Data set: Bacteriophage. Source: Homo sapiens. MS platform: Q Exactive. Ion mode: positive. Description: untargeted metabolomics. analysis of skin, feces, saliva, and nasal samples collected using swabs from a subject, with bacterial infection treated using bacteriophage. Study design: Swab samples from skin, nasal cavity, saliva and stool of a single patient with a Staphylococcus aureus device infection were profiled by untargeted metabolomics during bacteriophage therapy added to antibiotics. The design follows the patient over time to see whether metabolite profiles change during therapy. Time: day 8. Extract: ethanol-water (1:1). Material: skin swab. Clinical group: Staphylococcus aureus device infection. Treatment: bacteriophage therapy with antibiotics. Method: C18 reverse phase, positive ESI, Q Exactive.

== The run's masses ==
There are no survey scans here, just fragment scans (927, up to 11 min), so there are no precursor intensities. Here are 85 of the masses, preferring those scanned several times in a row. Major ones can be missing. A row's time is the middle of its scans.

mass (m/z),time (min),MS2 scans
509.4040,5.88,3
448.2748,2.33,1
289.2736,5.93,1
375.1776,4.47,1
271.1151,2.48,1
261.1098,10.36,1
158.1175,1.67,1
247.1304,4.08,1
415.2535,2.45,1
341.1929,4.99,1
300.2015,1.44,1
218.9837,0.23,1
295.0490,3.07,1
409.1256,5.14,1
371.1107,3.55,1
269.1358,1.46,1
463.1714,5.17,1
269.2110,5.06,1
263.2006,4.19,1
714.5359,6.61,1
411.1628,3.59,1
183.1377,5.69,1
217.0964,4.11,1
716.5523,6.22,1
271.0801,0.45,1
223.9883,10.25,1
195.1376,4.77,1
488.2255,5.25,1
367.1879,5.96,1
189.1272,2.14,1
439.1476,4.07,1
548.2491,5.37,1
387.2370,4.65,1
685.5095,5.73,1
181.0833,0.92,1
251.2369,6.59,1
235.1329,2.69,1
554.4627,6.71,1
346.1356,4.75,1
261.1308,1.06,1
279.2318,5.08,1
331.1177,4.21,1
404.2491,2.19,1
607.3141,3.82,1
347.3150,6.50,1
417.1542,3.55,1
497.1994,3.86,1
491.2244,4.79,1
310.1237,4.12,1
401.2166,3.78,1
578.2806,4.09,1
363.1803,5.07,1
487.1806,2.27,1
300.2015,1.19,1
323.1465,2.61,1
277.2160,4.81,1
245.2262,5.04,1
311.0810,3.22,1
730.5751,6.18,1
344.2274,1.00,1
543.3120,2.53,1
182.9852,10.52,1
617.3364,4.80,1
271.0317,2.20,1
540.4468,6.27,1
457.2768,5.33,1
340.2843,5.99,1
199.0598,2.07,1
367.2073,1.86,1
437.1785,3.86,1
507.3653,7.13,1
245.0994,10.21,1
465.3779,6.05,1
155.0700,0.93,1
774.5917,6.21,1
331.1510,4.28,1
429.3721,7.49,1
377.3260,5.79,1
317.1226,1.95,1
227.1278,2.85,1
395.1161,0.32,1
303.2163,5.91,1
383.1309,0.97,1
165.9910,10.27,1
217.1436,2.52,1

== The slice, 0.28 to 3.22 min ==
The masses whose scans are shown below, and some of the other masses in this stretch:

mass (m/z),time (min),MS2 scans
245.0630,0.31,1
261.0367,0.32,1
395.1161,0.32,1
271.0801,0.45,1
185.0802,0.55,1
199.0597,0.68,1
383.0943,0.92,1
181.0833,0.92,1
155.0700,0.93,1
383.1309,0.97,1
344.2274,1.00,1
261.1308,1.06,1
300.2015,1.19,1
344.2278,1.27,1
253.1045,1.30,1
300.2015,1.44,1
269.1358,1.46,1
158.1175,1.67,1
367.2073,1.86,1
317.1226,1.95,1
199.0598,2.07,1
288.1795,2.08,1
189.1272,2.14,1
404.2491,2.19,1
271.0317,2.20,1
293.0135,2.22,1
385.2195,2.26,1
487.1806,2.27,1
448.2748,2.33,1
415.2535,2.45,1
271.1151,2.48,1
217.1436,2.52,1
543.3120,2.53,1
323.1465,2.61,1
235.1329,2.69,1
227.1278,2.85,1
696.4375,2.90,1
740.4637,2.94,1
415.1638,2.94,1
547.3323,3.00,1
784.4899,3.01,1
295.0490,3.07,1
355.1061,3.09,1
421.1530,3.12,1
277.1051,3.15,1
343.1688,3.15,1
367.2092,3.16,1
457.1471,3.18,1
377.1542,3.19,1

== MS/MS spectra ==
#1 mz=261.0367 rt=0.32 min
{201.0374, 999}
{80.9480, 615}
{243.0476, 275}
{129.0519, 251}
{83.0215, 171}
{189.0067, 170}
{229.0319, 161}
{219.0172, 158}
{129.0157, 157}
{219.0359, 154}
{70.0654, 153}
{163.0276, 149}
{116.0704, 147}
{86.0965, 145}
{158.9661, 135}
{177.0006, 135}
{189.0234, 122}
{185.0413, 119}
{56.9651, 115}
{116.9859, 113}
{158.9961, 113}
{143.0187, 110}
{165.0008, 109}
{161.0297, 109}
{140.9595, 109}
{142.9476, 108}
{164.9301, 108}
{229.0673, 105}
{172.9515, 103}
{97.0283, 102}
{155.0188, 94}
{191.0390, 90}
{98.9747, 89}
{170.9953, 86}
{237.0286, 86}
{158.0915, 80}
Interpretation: Fragments with one fitting formula: 116.0704 C5H10NO2+, 97.0283 C5H5O2+, 70.0654 C4H8N+. Commonly read as 70.0654 (proline immonium), though other structures fit.

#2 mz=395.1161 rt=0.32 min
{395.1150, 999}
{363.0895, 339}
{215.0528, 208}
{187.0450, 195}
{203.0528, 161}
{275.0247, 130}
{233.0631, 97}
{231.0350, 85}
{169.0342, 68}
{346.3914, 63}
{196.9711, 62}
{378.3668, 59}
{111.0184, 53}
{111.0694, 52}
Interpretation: Best ion formula, uncertain: C13H24NaO12+. (p = 0.77).
Annotated peaks:
169.0342 C4H9O7+
187.0450 C4H11O8+
203.0528 C6H12NaO6+ (loss of C7H12O6)
215.0528 C7H12NaO6+ (loss of C6H12O6)
233.0631 C7H14NaO7+ (loss of C6H10O5)
363.0895 C12H20NaO11+ (loss of CH4O)
395.1150 C13H24NaO12+ precursor

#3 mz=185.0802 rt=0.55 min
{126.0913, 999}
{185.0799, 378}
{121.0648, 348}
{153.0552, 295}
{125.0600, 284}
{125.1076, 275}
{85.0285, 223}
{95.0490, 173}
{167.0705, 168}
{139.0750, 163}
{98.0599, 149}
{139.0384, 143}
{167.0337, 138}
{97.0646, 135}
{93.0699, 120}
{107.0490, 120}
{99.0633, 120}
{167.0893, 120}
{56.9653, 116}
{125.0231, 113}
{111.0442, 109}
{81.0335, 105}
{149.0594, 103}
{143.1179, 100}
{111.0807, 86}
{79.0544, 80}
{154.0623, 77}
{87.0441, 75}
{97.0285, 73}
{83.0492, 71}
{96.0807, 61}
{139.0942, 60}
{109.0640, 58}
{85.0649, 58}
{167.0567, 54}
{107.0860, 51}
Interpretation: Composition C9H13O4+; not identified further. (p = 0.95).
Annotated peaks:
79.0544 C6H7+ (loss of C3H6O4)
81.0335 C5H5O+ (loss of C4H8O3)
83.0492 C5H7O+ (loss of C4H6O3)
85.0285 C4H5O2+ (loss of C5H8O2)
85.0649 C5H9O+ (loss of C4H4O3)
87.0441 C4H7O2+ (loss of C5H6O2)
93.0699 C7H9+ (loss of C2H4O4)
95.0490 C6H7O+ (loss of C3H6O3)
97.0285 C5H5O2+ (loss of C4H8O2)
97.0646 C6H9O+ (loss of C3H4O3)
107.0490 C7H7O+ (loss of C2H6O3)
107.0860 C8H11+ (loss of CH2O4)
109.0640 C7H9O+ (loss of C2H4O3)
111.0442 C6H7O2+ (loss of C3H6O2)
111.0807 C7H11O+ (loss of C2H2O3)
121.0648 C8H9O+ (loss of CH2O2 + H2O)
125.0231 C6H5O3+ (loss of C3H8O)
125.0600 C7H9O2+ (loss of C2H4O2)
139.0384 C7H7O3+ (loss of C2H6O)
139.0750 C8H11O2+ (loss of CH2O2)
149.0594 C9H9O2+ (loss of 2 H2O)
153.0552 C8H9O3+ (loss of CH4O)
167.0705 C9H11O3+ (loss of H2O)
185.0799 C9H13O4+ precursor

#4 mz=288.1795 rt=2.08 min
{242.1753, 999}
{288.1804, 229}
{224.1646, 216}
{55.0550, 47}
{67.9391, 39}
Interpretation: Best ion formula, uncertain: C14H26NO5+. This scan alone may not settle the call. (p = 0.81).
Annotated peaks:
55.0550 C4H7+
224.1646 C13H22NO2+ (loss of CH2O2 + H2O)
242.1753 C13H24NO3+ (loss of CH2O2)
288.1804 C14H26NO5+ precursor

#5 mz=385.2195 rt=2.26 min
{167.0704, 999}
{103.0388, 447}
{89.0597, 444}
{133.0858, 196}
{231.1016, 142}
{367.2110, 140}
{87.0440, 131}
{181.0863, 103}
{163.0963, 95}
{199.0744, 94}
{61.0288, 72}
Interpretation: Candidate ion formulas, none certain: C18H34NaO7+ 0.67. Top candidate: [M+Na]+ of C18H34O7. If C18H34NaO7+: fragment formulas: 181.0863 C10H13O3+, 167.0704 C9H11O3+, 163.0963 C7H15O4+, 133.0858 C6H13O3+, 103.0388 C4H7O3+, 89.0597 C4H9O2+, 87.0440 C4H7O2+, 61.0288 C2H5O2+.

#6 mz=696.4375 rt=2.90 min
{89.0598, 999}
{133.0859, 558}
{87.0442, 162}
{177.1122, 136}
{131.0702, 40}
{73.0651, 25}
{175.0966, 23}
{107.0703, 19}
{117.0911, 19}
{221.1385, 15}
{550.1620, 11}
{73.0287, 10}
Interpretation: Likely HO-PEG15-OH, OCCOCCOCCOCCOCCOCCOCCOCCOCCOCCOCCOCCOCCOCCOCCO (C30H62O16, [M+NH4]+). (p = 0.89).
Annotated peaks:
87.0442 C4H7O2+
89.0598 C4H9O2+ (*CCOCCO)
133.0859 C6H13O3+ (*CCOCCOCCO)
177.1122 C8H17O4+ (*CCOCCOCCOCCO)
Chance of each structure for C30H62O16 [M+NH4]+:
HO-PEG15-OH, OCCOCCOCCOCCOCCOCCOCCOCCOCCOCCOCCOCCOCCOCCOCCO 89%
something else 11%

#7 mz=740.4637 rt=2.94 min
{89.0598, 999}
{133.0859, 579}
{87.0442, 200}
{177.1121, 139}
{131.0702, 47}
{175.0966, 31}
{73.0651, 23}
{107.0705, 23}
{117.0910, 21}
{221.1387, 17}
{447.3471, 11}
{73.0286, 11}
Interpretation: Likely HO-PEG16-OH, OCCOCCOCCOCCOCCOCCOCCOCCOCCOCCOCCOCCOCCOCCOCCOCCO (C32H66O17, [M+NH4]+). (p = 0.84). Class: Organooxygen compounds.
Annotated peaks:
87.0442 C4H7O2+
89.0598 C4H9O2+ (*CCOCCO)
131.0702 C6H11O3+
133.0859 C6H13O3+ (*CCOCCOCCO)
177.1121 C8H17O4+ (*CCOCCOCCOCCO)
Chance of each structure for C32H66O17 [M+NH4]+:
HO-PEG16-OH, OCCOCCOCCOCCOCCOCCOCCOCCOCCOCCOCCOCCOCCOCCOCCOCCO 84%
something else 16%

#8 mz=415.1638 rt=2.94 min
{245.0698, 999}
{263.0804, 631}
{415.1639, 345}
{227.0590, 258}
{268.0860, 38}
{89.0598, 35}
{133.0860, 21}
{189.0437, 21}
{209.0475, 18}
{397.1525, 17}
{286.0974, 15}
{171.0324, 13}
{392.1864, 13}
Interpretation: Unknown.

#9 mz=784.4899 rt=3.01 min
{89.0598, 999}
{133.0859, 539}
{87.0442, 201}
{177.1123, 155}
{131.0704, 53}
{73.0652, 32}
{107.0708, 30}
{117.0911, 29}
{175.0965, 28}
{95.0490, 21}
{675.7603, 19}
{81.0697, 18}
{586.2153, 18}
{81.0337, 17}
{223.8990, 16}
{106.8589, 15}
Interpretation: Likely HO-PEG17-OH, OCCOCCOCCOCCOCCOCCOCCOCCOCCOCCOCCOCCOCCOCCOCCOCCOCCO (C34H70O18, [M+NH4]+). (p = 0.87).
Annotated peaks:
87.0442 C4H7O2+
89.0598 C4H9O2+ (*CCOCCO)
131.0704 C6H11O3+
133.0859 C6H13O3+ (*CCOCCOCCO)
177.1123 C8H17O4+ (*CCOCCOCCOCCO)
Chance of each structure for C34H70O18 [M+NH4]+:
HO-PEG17-OH, OCCOCCOCCOCCOCCOCCOCCOCCOCCOCCOCCOCCOCCOCCOCCOCCOCCO 87%
something else 13%

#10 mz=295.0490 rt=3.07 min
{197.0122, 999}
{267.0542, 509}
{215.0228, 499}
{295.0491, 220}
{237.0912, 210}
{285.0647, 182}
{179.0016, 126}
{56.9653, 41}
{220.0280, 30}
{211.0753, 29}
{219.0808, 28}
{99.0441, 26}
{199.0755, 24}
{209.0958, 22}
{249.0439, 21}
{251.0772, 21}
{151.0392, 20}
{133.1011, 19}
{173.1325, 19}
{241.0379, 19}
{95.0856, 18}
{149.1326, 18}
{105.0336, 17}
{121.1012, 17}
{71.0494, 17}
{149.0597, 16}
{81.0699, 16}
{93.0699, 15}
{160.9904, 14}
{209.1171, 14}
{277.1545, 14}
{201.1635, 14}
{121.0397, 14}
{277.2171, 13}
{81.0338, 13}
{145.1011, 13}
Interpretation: Likely metal adduct ion. This scan alone may not settle the call. (p = 0.81)

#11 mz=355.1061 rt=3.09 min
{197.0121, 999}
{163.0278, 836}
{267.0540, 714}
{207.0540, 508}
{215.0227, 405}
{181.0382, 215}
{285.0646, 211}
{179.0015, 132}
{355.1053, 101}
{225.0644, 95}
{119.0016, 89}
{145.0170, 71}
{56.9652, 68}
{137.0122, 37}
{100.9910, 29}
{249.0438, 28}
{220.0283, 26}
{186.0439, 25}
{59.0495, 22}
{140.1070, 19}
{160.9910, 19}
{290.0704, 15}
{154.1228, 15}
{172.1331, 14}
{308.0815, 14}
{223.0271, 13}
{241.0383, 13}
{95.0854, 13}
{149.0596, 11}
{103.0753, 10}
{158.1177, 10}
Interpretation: Likely metal adduct ion. (p = 0.88)

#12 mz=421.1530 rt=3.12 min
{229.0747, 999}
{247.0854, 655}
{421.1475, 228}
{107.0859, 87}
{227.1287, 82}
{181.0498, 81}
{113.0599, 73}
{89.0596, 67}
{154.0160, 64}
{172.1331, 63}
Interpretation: Fragments with one fitting formula: 172.1331 C9H18NO2+, 113.0599 C6H9O2+, 107.0859 C8H11+, 89.0596 C4H9O2+.

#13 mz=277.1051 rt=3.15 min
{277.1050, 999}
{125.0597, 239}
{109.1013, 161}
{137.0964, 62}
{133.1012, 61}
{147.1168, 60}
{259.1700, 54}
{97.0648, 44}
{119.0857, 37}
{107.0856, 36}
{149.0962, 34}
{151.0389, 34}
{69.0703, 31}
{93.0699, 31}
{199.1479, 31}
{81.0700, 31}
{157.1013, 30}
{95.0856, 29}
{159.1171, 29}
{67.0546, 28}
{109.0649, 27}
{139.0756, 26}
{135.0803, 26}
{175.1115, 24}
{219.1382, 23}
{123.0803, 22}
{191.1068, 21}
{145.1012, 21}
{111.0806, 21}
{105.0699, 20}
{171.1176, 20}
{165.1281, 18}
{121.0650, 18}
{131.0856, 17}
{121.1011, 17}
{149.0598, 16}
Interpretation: Ion C13H18NaO5+, likely [M+Na]+ of C13H18O5; structure open. (p = 0.80).
Annotated peaks:
67.0546 C5H7+
69.0703 C5H9+
81.0700 C6H9+ (loss of C7H9NaO5)
93.0699 C7H9+ (loss of C6H9NaO5)
95.0856 C7H11+ (loss of C6H7NaO5)
97.0648 C6H9O+ (loss of C7H9NaO4)
105.0699 C8H9+ (loss of C5H9NaO5)
107.0856 C8H11+ (loss of C5H7NaO5)
109.0649 C7H9O+ (loss of C6H9NaO4)
109.1013 C8H13+ (loss of C5H5NaO5)
111.0806 C7H11O+ (loss of C6H7NaO4)
119.0857 C9H11+ (loss of C4H7NaO5)
121.0650 C8H9O+ (loss of C5H9NaO4)
121.1011 C9H13+ (loss of C4H5NaO5)
123.0803 C8H11O+ (loss of C5H7NaO4)
125.0597 C7H9O2+ (loss of C6H9NaO3)
131.0856 C10H11+ (loss of C3H7NaO5)
133.1012 C10H13+ (loss of C3H5NaO5)
135.0803 C9H11O+ (loss of C4H7NaO4)
137.0964 C9H13O+ (loss of C4H5NaO4)
139.0756 C8H11O2+ (loss of C5H7NaO3)
145.1012 C11H13+ (loss of C2H5NaO5)
147.1168 C11H15+ (loss of C2H3NaO5)
149.0598 C9H9O2+ (loss of C4H9NaO3)
149.0962 C10H13O+ (loss of C3H5NaO4)
151.0389 C8H7O3+ (loss of C5H11NaO2)
157.1013 C12H13+
159.1171 C12H15+ (loss of CH3NaO5)
165.1281 C11H17O+ (loss of C2HNaO4)
175.1115 C12H15O+ (loss of CH3NaO4)
191.1068 C12H15O2+ (loss of CH3NaO3)
277.1050 C13H18NaO5+ precursor

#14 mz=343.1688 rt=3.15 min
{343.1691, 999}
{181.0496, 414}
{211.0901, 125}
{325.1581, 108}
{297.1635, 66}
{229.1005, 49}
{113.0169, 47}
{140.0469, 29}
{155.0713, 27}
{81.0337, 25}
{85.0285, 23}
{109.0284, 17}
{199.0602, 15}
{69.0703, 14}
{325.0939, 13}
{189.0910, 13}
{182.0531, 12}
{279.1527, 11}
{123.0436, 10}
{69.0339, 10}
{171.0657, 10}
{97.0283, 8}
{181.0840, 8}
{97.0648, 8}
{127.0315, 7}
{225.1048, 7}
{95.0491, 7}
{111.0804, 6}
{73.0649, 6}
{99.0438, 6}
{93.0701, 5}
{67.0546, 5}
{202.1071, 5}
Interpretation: Best ion formula, uncertain: C16H27N2O4S+. (p = 0.61).
Annotated peaks:
81.0337 C5H5O+
85.0285 C4H5O2+
109.0284 C6H5O2+
113.0169 C4H5N2S+
155.0713 C8H11O3+ (loss of C8H16N2OS)
181.0496 C9H9O4+ (loss of C7H18N2S)
211.0901 C10H15N2OS+ (loss of C6H12O3)
229.1005 C10H17N2O2S+ (loss of C6H10O2)
297.1635 C15H25N2O2S+ (loss of CH2O2)
325.1581 C16H25N2O3S+ (loss of H2O)
343.1691 C16H27N2O4S+ precursor

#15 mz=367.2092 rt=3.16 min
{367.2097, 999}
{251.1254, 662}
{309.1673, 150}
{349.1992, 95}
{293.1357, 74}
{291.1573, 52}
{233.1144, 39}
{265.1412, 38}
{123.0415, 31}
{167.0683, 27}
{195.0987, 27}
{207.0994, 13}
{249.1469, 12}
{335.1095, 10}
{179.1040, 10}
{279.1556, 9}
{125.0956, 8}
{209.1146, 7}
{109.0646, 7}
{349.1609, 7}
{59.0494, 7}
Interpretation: Ion C18H32NaO6+, likely [M+Na]+ of C18H32O6; structure open. (p = 0.88).
Annotated peaks:
123.0415 C5H8NaO2+
167.0683 C7H12NaO3+
195.0987 C9H16NaO3+ (loss of C9H16O3)
233.1144 C12H18NaO3+ (loss of C6H14O3)
251.1254 C12H20NaO4+ (loss of C6H12O2)
265.1412 C13H22NaO4+ (loss of C5H10O2)
291.1573 C15H24NaO4+ (loss of C3H8O2)
293.1357 C14H22NaO5+ (loss of C4H10O)
309.1673 C15H26NaO5+ (loss of C3H6O)
349.1992 C18H30NaO5+ (loss of H2O)
367.2097 C18H32NaO6+ precursor

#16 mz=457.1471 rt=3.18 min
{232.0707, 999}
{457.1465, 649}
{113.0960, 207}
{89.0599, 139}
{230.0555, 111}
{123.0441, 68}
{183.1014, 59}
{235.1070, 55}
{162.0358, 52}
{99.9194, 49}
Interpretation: Ion C22H26NaO9+, likely [M+Na]+ of C22H26O9; structure open. (p = 0.87).
Annotated peaks:
89.0599 C4H9O2+
113.0960 C7H13O+
123.0441 C7H7O2+
183.1014 C10H15O3+
230.0555 C11H11NaO4+•
232.0707 C11H13NaO4+•
457.1465 C22H26NaO9+ precursor
Chance of each structure for C22H26O9 [M+Na]+:
COc1cc(C(=O)C(CO)Oc2c(OC)cc(C=CCO)cc2OC)cc(OC)c1O (in silico) 12%
COc1cc(C(O)C(CO)Oc2c(OC)cc(C=CCO)cc2OC)cc2c1OCO2 (in silico) 5%
something else 83%

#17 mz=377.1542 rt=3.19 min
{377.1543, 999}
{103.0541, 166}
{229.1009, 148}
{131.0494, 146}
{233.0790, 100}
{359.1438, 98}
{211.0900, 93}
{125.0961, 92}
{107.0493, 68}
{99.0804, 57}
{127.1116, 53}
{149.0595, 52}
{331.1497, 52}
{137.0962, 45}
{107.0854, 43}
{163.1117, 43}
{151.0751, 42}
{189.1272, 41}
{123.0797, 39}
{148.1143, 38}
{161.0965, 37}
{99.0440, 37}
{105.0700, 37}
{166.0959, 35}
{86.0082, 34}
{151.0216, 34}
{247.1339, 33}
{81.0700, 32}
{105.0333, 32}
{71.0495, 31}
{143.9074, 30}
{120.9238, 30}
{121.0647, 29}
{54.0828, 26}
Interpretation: Mass differences fit H2O to 359.1438, CH2O2 to 331.1497. Candidate ion formulas, none certain: C27H21O2+ 0.65. If C27H21O2+: peaks explained: 359.1438 C27H19O+, 229.1009 C18H13+, 161.0965 C11H13O+, 151.0751 C9H11O2+, 149.0595 C9H9O2+, 131.0494 C9H7O+, 123.0797 C8H11O+, 121.0647 C8H9O+, 107.0854 C8H11+, 107.0493 C7H7O+, 105.0700 C8H9+, 105.0333 C7H5O+, 103.0541 C8H7+, 99.0440 C5H7O2+, 81.0700 C6H9+, 71.0495 C4H7O+.

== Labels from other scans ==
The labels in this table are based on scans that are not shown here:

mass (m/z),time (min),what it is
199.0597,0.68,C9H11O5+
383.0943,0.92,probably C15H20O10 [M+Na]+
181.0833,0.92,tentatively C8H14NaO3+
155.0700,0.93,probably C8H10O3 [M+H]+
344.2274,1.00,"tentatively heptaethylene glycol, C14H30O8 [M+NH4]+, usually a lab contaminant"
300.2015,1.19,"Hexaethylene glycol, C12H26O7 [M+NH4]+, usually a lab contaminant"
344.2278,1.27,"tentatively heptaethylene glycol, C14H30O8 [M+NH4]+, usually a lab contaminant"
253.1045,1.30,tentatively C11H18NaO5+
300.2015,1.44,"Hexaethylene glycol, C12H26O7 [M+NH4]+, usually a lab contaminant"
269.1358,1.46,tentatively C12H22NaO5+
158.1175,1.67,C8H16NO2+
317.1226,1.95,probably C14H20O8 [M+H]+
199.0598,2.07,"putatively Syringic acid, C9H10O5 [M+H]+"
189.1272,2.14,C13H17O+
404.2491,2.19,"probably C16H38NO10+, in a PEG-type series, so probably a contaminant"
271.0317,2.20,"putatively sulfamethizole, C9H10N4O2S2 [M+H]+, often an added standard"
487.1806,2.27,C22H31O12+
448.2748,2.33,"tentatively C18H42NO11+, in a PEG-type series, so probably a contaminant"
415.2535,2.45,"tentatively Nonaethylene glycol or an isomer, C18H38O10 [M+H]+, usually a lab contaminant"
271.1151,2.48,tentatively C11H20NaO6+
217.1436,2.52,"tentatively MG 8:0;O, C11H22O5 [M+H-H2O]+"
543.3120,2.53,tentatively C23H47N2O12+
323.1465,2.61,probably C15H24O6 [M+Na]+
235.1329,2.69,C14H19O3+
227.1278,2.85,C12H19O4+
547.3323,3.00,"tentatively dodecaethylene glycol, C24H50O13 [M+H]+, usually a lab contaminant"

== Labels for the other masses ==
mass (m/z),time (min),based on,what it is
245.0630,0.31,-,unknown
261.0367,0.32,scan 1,unknown
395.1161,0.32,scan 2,tentatively C13H24NaO12+
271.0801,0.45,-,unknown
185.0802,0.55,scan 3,C9H13O4+
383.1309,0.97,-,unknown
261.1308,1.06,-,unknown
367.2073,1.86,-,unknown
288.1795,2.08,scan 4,tentatively C14H26NO5+
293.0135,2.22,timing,"probably [M+Na]+ of the molecule that gives 271.0317 (putatively sulfamethizole), often an added standard"
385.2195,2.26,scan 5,unknown
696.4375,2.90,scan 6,"likely HO-PEG15-OH, C30H62O16 [M+NH4]+, usually a lab contaminant"
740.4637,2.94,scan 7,"likely HO-PEG16-OH, C32H66O17 [M+NH4]+, usually a lab contaminant"
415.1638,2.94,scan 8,unknown
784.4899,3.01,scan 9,"likely HO-PEG17-OH, C34H70O18 [M+NH4]+, usually a lab contaminant"
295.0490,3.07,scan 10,probably a metal adduct ion
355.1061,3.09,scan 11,probably a metal adduct ion
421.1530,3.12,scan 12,unknown
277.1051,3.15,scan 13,probably C13H18O5 [M+Na]+
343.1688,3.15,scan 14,tentatively C16H27N2O4S+
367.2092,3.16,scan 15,probably C18H32O6 [M+Na]+
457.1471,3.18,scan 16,probably C22H26O9 [M+Na]+
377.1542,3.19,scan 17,unknown

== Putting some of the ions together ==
- At 2.20 min, 2 masses probably come from one molecule, putatively sulfamethizole (C9H10N4O2S2), often an added standard: 271.0317 [M+H]+ and 293.0135 [M+Na]+.